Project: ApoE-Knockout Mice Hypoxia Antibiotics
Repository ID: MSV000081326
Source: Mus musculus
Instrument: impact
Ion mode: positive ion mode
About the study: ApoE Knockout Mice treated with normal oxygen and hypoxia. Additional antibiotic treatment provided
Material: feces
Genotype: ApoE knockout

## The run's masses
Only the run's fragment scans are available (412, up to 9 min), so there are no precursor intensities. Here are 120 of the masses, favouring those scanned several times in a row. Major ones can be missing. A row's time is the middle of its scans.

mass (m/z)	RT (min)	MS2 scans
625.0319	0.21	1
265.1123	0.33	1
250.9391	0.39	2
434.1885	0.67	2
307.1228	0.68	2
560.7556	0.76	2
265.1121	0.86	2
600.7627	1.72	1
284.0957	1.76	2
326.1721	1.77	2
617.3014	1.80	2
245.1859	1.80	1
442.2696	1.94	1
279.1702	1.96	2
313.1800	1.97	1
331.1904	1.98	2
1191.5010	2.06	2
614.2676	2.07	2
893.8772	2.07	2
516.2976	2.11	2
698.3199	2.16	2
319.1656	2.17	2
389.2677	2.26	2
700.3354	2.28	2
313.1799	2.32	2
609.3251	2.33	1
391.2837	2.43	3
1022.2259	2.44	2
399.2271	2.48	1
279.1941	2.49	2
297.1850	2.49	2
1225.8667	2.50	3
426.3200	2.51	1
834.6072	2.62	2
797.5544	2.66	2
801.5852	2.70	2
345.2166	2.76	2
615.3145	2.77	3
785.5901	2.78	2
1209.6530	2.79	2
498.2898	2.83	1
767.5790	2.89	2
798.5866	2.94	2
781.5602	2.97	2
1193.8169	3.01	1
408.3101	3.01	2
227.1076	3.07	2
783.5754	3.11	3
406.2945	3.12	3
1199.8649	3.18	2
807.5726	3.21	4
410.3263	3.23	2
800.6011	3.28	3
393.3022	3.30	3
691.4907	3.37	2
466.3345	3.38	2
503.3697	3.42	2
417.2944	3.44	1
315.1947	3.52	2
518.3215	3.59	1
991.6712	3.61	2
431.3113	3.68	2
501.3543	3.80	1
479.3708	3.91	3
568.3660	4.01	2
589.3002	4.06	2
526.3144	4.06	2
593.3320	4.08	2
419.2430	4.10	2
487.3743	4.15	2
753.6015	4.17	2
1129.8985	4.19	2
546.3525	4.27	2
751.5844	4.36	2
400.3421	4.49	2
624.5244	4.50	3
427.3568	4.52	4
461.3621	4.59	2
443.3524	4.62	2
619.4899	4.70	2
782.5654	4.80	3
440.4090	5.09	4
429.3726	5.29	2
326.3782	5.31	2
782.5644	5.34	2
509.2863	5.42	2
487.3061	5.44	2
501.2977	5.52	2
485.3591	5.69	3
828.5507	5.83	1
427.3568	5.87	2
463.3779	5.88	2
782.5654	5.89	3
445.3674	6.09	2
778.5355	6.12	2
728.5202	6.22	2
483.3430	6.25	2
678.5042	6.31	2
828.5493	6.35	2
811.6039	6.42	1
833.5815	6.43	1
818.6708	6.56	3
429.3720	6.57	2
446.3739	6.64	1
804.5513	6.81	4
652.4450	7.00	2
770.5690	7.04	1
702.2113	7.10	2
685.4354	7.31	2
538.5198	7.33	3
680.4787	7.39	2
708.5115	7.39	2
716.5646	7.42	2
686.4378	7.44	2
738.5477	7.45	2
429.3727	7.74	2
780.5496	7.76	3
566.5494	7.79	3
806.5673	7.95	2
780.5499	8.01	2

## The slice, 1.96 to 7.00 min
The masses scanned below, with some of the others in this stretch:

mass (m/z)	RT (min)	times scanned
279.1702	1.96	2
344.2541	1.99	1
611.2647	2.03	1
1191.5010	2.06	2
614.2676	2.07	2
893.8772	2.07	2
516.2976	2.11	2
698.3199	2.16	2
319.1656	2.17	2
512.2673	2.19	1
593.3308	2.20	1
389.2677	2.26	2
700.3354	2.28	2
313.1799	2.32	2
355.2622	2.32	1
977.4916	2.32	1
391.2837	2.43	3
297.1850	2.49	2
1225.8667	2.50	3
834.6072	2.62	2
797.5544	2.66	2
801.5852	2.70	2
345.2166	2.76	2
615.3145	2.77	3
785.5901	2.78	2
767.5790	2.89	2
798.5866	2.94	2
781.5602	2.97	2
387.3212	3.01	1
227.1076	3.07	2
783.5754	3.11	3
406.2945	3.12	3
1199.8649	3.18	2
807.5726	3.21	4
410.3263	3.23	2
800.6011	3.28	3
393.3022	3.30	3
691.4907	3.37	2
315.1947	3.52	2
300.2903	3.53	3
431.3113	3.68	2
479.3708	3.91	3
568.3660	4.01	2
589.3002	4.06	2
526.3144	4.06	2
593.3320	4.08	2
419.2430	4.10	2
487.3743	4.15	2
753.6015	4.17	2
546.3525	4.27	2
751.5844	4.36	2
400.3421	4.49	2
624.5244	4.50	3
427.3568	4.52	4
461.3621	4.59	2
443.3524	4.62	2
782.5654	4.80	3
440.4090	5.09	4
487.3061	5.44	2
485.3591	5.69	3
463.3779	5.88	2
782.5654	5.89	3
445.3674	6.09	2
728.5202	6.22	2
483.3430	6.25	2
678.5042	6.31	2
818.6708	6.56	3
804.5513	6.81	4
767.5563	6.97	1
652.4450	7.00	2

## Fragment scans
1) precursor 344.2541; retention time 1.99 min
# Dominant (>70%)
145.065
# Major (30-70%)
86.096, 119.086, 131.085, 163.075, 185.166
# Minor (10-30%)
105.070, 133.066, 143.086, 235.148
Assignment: Tentative composition C17H34N3O4+. This scan alone may not settle the call.
Ranked candidates for C17H33N3O4 [M+H]+:
  0.11 Leu-Val-Ile, CCC(C)C(NC(=O)C(NC(=O)C(N)CC(C)C)C(C)C)C(=O)O
  0.06 Leu-Val-Leu, CC(C)CC(N)C(=O)NC(C(=O)NC(CC(C)C)C(=O)O)C(C)C
  0.05 Ile-Ile-Val, CCC(C)C(N)C(=O)NC(C(=O)NC(C(=O)O)C(C)C)C(C)CC
  0.05 Ile-Val-Leu, CCC(C)C(N)C(=O)NC(C(=O)NC(CC(C)C)C(=O)O)C(C)C
  0.03 Leu-Ile-Val, CCC(C)C(NC(=O)C(N)CC(C)C)C(=O)NC(C(=O)O)C(C)C
  0.70 something else
Fragment ions:
  185.166 = C10H21N2O+
  163.075 = C10H11O2+
  145.065 = C10H9O+
  143.086 = C11H11+
  133.066 = C9H9O+
  131.085 = C10H11+
  119.086 = C9H11+
  105.070 = C8H9+
  86.096 = C5H12N+

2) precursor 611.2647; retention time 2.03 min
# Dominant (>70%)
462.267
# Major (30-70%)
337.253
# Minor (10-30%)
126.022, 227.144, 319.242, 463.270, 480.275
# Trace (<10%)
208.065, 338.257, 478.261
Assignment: C26H47N2O10S2+; most likely C26H43NO10S2 as [M+NH4]+. No structure assigned. This scan alone may not settle the call.
Fragment ions:
  227.144 = C16H19O+
  208.065 = C7H14NO4S+
  126.022 = C2H8NO3S+

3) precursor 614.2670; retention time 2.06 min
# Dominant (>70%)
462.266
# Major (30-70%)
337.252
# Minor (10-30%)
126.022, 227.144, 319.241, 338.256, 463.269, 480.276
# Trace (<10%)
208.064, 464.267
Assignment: Tentative composition C26H48NO11S2+. This ion alone may not settle the call.
Fragment ions:
  337.252 = C24H33O+
  319.241 = C24H31+
  227.144 = C16H19O+
  208.064 = C7H14NO4S+
  126.022 = C2H8NO3S+

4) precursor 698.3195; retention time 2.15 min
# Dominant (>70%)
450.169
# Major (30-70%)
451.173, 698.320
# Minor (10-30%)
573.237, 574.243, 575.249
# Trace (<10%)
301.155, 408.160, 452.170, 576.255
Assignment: C35H48N5O8S+; most likely C35H47N5O8S as [M+H]+. No structure assigned.
Ranked candidates for C35H47N5O8S [M+H]+:
  0.15 C=CC1=C(C)C(Cc2[nH]c(Cc3[nH]c(CC4NC(=O)C(CC)=C4C)c(C)c3CCC(=O)O)c(CCC(=O)NCCS(=O)(=O)O)c2C)NC1=O (in silico)
  0.85 something else

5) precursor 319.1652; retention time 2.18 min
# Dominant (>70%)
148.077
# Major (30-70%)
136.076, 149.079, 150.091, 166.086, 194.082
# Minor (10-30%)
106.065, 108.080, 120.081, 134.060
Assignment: Tentative composition C17H23N2O4+.
Fragment ions:
  194.082 = C10H12NO3+
  166.086 = C9H12NO2+
  150.091 = C9H12NO+
  148.077 = C9H10NO+
  136.076 = C8H10NO+
  134.060 = C8H8NO+
  120.081 = C8H10N+
  108.080 = C7H10N+
  106.065 = C7H8N+

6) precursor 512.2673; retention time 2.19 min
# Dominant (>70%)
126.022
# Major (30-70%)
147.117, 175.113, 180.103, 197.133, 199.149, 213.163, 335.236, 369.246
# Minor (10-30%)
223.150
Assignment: C26H42NO7S+; most likely C26H41NO7S as [M+H]+. No structure assigned.
Ranked candidates for C26H41NO7S [M+H]+:
  0.11 CC(CCC(=O)NCCS(=O)(=O)O)C1CCC2C3C(=O)C(=O)C4CC(O)CCC4(C)C3CCC12C (in silico)
  0.89 something else
Fragment ions:
  335.236 = C24H31O+
  213.163 = C16H21+
  199.149 = C15H19+
  197.133 = C15H17+
  180.103 = C10H14NO2+
  175.113 = C12H15O+
  147.117 = C11H15+
  126.022 = C2H8NO3S+

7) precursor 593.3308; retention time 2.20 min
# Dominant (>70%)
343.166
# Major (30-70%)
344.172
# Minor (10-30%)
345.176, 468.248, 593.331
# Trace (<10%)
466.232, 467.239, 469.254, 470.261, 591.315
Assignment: C33H45N4O6+; most likely C33H44N4O6 as [M+H]+. No structure assigned. Class: Tetrapyrroles and derivatives.
Ranked candidates for C33H44N4O6 [M+H]+:
  0.12 CCC1=C(C)C(=O)NC1CC1=NC(=Cc2[nH]c(CC3NC(=O)C(CC)C3C)c(C)c2CCC(=O)O)C(CCC(=O)O)=C1C (in silico)
  0.04 CCC=C(C)C(Cc1[nH]c(C=C2N=C(CC3NC(=O)C(C)=C3CC)C(C)=C2CCC(=O)O)c(CCC(=O)O)c1C)NC=O
  0.84 something else
Fragment ions:
  593.331 = C33H45N4O6+ precursor
  469.254 = C30H33N2O3+
  468.248 = C26H34N3O5+
  343.166 = C19H23N2O4+

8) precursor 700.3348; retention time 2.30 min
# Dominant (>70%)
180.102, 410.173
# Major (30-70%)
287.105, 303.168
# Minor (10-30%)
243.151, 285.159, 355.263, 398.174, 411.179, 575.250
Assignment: C35H50N5O8S+; most likely C35H49N5O8S as [M+H]+. No structure assigned. Class: Tetrapyrroles and derivatives.
Ranked candidates for C35H49N5O8S [M+H]+:
  0.06 CCC1=C(C)C(Cc2[nH]c(Cc3[nH]c(CC4NC(=O)C(C)=C4CC)c(C)c3CCC(=O)O)c(CCC(=O)NCCS(=O)(=O)O)c2C)NC1=O (in silico)
  0.05 CCC1=C(C)C(Cc2[nH]c(Cc3[nH]c(CC4NC(=O)C(C)=C4CC)c(C)c3CCC(=O)NCCS(=O)(=O)O)c(CCC(=O)O)c2C)NC1=O (in silico)
  0.89 something else
Fragment ions:
  243.151 = C15H19N2O+
  180.102 = C10H14NO2+

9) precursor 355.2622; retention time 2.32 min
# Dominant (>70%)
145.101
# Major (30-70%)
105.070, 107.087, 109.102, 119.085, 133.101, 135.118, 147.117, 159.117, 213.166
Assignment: Tentative composition C24H35O2+. May be an in-source fragment.
Fragment ions:
  213.166 = C16H21+
  159.117 = C12H15+
  147.117 = C11H15+
  145.101 = C11H13+
  135.118 = C10H15+
  133.101 = C10H13+
  119.085 = C9H11+
  109.102 = C8H13+
  107.087 = C8H11+
  105.070 = C8H9+

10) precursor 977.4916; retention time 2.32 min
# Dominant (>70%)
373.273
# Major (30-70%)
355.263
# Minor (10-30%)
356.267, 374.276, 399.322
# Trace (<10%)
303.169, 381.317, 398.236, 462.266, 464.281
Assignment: Tentative composition C48H81O16S2+.
Fragment ions:
  373.273 = C24H37O3+
  355.263 = C24H35O2+

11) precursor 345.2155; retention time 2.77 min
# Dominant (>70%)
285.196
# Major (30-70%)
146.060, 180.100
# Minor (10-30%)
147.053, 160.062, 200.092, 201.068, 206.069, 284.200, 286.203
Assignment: C20H29N2O3+; most likely C20H28N2O3 as [M+H]+. No structure assigned. This scan alone may not settle the call.
Fragment ions:
  285.196 = C18H25N2O+ (C2H4O2 lost)
  284.200 = C19H26NO+ (CH3NO2 lost)
  201.068 = C11H9N2O2+
  146.060 = C9H8NO+

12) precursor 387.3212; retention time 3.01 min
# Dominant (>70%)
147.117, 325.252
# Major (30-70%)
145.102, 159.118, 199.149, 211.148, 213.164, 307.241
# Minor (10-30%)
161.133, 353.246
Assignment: Tentative composition C21H43N2O4+. This ion alone may not settle the call.
Fragment ions:
  325.252 = C18H33N2O3+
  307.241 = C18H31N2O2+
  211.148 = C16H19+
  199.149 = C15H19+
  161.133 = C12H17+
  159.118 = C12H15+
  147.117 = C11H15+
  145.102 = C11H13+

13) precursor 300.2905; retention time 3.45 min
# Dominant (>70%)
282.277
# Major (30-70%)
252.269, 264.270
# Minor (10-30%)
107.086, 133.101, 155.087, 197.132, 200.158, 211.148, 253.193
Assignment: Ion formula C18H38NO2+; adduct and structure open.

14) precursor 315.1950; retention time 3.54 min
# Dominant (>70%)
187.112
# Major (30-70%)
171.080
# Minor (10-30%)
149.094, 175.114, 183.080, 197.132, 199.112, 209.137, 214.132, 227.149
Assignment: C20H27O3+; most likely C20H26O3 as [M+H]+. No structure assigned.
Ranked candidates for C20H26O3 [M+H]+:
  0.37 CC(C)c1ccc2c(c1)C(=O)CC1C(C)(C(=O)O)CCCC21C
  0.08 CC(C)c1ccc2c(c1)C(=O)CC1C(C)(OC=O)CCCC21C
  0.55 something else
Fragment ions:
  199.112 = C14H15O+
  197.132 = C15H17+
  187.112 = C13H15O+
  183.080 = C13H11O+
  175.114 = C12H15O+
  171.080 = C12H11O+

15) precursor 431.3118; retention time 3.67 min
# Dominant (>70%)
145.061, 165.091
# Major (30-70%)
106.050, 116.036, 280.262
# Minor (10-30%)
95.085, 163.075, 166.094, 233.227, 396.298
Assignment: C22H43N2O6+; most likely C22H42N2O6 as [M+H]+. No structure assigned. Class: Carboxylic acids and derivatives. This scan alone may not settle the call.
Fragment ions:
  280.262 = C18H34NO+
  233.227 = C17H29+
  165.091 = C10H13O2+
  163.075 = C10H11O2+
  145.061 = C5H9N2O3+
  116.036 = C4H6NO3+
  106.050 = C3H8NO3+
  95.085 = C7H11+

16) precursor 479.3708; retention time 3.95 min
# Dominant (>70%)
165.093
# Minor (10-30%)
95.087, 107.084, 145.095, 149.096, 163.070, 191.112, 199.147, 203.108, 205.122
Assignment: Ion formula C29H51O5+; adduct and structure open. This scan alone may not settle the call.

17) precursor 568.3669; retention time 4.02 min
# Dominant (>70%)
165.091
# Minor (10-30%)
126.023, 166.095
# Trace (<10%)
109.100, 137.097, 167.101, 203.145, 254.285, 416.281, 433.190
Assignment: Tentative composition C31H54NO6S+.
Fragment ions:
  254.285 = C17H36N+
  165.091 = C10H13O2+
  137.097 = C9H13O+
  126.023 = C2H8NO3S+
  109.100 = C8H13+

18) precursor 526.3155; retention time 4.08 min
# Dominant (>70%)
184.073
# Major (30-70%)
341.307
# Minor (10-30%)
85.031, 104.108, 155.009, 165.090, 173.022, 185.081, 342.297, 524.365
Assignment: Tentatively the lipid LPS 18:0 (C24H48NO9P, [M+H]+).
Fragment ions:
  341.307 = C21H41O3+
  185.081 = C9H13O4+
  184.073 = C5H15NO4P+
  173.022 = C3H10O6P+
  165.090 = C10H13O2+
  155.009 = C3H8O5P+
  104.108 = C5H14NO+

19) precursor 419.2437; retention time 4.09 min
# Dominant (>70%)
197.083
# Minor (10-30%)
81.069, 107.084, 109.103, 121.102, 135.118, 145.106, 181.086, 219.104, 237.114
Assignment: Tentative composition C24H35O6+.
Fragment ions:
  237.114 = C13H17O4+
  219.104 = C13H15O3+
  197.083 = C10H13O4+
  181.086 = C10H13O3+
  135.118 = C10H15+
  121.102 = C9H13+
  81.069 = C6H9+

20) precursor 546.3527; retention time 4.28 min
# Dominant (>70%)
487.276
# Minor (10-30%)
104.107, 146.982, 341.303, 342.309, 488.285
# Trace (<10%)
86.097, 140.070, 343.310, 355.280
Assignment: Tentatively the lipid LPC 18:0 (C26H54NO7P, [M+Na]+).
Fragment ions:
  487.276 = C23H45NaO7P+ (C3H9N lost)
  341.303 = C21H41O3+
  146.982 = C2H5NaO4P+
  140.070 = C7H10NO2+
  104.107 = C5H14NO+
  86.097 = C5H12N+

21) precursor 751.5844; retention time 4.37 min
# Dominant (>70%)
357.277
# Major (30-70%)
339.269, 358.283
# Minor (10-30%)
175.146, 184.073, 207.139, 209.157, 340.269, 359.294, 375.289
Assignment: Tentative composition C48H79O6+.
Fragment ions:
  375.289 = C24H39O3+
  359.294 = C24H39O2+
  357.277 = C24H37O2+
  339.269 = C24H35O+
  207.139 = C13H19O2+

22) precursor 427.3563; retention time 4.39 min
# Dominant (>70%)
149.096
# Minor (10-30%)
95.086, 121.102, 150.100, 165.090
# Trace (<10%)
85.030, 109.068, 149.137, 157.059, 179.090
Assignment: Tentative composition C29H47O2+.
Ranked candidates for C29H46O2 [M+H]+:
  0.40 Cholesta-3,5-dien-3-ol acetate, CC(=O)OC1=CC2=CCC3C(CCC4(C)C(C(C)CCCC(C)C)CCC34)C2(C)CC1
  0.60 something else
Fragment ions:
  165.090 = C10H13O2+
  149.096 = C10H13O+
  121.102 = C9H13+
  95.086 = C7H11+
  85.030 = C4H5O2+

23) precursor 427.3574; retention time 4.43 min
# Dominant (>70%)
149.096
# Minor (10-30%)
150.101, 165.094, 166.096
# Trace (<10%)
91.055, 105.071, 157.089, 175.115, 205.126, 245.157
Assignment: Tentative composition C29H47O2+.
Ranked candidates for C29H46O2 [M+H]+:
  0.40 Cholesta-3,5-dien-3-ol acetate, CC(=O)OC1=CC2=CCC3C(CCC4(C)C(C(C)CCCC(C)C)CCC34)C2(C)CC1
  0.60 something else
Fragment ions:
  149.096 = C10H13O+
  105.071 = C8H9+
  91.055 = C7H7+

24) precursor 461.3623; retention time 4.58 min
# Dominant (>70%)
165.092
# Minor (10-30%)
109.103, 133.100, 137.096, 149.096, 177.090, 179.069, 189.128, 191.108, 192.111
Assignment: Tentative composition C29H49O4+. Class: Prenol lipids.
Ranked candidates for C29H48O4 [M+H]+:
  0.40 13'-carboxy-alpha-tocopherol, Cc1c(C)c2c(c(C)c1O)CCC(C)(CCCC(C)CCCC(C)CCCC(C)C(=O)O)O2
  0.60 something else
Fragment ions:
  191.108 = C12H15O2+
  189.128 = C13H17O+
  177.090 = C11H13O2+
  165.092 = C10H13O2+
  149.096 = C10H13O+
  137.096 = C9H13O+
  133.100 = C10H13+
  109.103 = C8H13+

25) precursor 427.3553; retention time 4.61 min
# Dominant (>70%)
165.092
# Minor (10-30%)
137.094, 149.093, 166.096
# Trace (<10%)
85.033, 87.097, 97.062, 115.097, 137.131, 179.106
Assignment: Tentative composition C29H47O2+.
Ranked candidates for C29H46O2 [M+H]+:
  0.06 Cc1c(C)c2c(c(C)c1O)CCC(C)(CCCC(C)CC=CC(C)C=CCC(C)C)O2
  0.04 CC(C)=CCCC(C)=CCCC(C)CCCC1(C)CCc2c(C)c(O)c(C)c(C)c2O1
  0.90 something else
Fragment ions:
  179.106 = C11H15O2+
  165.092 = C10H13O2+

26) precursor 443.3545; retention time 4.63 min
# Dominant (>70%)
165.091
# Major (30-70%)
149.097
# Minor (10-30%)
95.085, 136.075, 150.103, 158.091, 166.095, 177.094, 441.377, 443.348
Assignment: Ion formula C29H47O3+; adduct and structure open. This scan alone may not settle the call.
Fragment ions:
  165.091 = C10H13O2+
  149.097 = C10H13O+
  95.085 = C7H11+

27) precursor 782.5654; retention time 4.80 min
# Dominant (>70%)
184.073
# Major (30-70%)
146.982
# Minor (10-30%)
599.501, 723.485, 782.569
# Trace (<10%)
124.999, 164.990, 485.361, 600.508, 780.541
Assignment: C44H81NO8P+; most likely C44H80NO8P as [M+H]+. No structure assigned. Class: Glycerophospholipids.
Fragment ions:
  782.569 = C44H81NO8P+ precursor
  600.508 = C35H71NO4P+
  184.073 = C5H15NO4P+
  124.999 = C2H6O4P+

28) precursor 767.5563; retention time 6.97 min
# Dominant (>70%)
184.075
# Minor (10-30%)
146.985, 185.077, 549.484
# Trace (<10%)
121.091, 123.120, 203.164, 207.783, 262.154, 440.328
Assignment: Tentatively the lipid PC 32:0;O2 (C40H80NO10P, [M+H]+). The selected precursor is its M+1 isotope peak.

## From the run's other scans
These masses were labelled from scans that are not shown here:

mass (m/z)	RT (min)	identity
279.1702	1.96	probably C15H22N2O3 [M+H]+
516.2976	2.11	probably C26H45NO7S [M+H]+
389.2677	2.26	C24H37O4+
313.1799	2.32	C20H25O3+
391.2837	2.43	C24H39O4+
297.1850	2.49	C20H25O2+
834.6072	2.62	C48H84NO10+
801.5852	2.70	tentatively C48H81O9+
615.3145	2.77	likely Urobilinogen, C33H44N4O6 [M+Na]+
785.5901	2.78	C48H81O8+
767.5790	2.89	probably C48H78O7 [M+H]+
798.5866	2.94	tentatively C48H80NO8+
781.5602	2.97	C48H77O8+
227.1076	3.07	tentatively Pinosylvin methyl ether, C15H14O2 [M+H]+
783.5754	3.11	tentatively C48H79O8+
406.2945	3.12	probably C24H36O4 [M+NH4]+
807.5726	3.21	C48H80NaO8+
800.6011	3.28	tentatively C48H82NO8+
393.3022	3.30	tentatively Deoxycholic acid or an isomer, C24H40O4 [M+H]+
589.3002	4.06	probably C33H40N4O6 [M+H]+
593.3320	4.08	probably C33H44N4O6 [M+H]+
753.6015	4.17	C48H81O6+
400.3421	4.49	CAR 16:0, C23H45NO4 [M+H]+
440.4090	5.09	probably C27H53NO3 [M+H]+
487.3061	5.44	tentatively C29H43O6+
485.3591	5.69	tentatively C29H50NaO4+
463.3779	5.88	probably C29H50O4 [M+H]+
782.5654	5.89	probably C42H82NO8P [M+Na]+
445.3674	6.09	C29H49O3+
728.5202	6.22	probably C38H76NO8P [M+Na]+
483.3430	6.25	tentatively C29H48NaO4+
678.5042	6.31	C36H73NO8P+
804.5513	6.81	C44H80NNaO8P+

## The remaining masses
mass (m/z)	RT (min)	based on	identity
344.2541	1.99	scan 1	tentatively C17H34N3O4+
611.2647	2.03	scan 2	probably C26H43NO10S2 [M+NH4]+
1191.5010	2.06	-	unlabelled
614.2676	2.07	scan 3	tentatively C26H48NO11S2+
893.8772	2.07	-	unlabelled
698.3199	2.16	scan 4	probably C35H47N5O8S [M+H]+
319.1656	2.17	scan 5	tentatively C17H23N2O4+
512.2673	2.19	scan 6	probably C26H41NO7S [M+H]+
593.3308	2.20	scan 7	probably C33H44N4O6 [M+H]+
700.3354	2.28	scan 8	probably C35H49N5O8S [M+H]+
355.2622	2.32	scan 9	tentatively C24H35O2+
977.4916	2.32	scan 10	tentatively C48H81O16S2+
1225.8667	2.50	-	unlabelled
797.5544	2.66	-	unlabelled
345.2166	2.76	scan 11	probably C20H28N2O3 [M+H]+
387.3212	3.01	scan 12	tentatively C21H43N2O4+
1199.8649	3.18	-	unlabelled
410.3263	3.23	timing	probably [M+NH4]+ of the molecule that gives 393.3022 (tentatively Deoxycholic acid or an isomer)
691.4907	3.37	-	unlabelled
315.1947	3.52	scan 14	probably C20H26O3 [M+H]+
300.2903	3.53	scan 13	probably C18H38NO2+
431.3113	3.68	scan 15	probably C22H42N2O6 [M+H]+
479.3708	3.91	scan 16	probably C29H51O5+
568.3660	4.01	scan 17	tentatively C31H54NO6S+
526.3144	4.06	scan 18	tentatively LPS 18:0, C24H48NO9P [M+H]+
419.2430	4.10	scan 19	tentatively C24H35O6+
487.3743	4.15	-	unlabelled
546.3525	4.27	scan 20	tentatively LPC 18:0, C26H54NO7P [M+Na]+
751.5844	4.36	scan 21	tentatively C48H79O6+
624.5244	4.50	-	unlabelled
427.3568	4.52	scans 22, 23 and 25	tentatively C29H47O2+
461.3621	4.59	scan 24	tentatively C29H49O4+
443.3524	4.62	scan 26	probably C29H47O3+
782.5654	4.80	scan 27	probably C44H80NO8P [M+H]+
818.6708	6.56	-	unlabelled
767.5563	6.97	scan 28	perhaps an isotope peak of C40H81NO10P+
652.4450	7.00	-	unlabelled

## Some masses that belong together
- At 3.30 min, 2 masses probably come from one molecule, tentatively Deoxycholic acid or an isomer (C24H40O4): 393.3022 [M+H]+ and 410.3263 [M+NH4]+.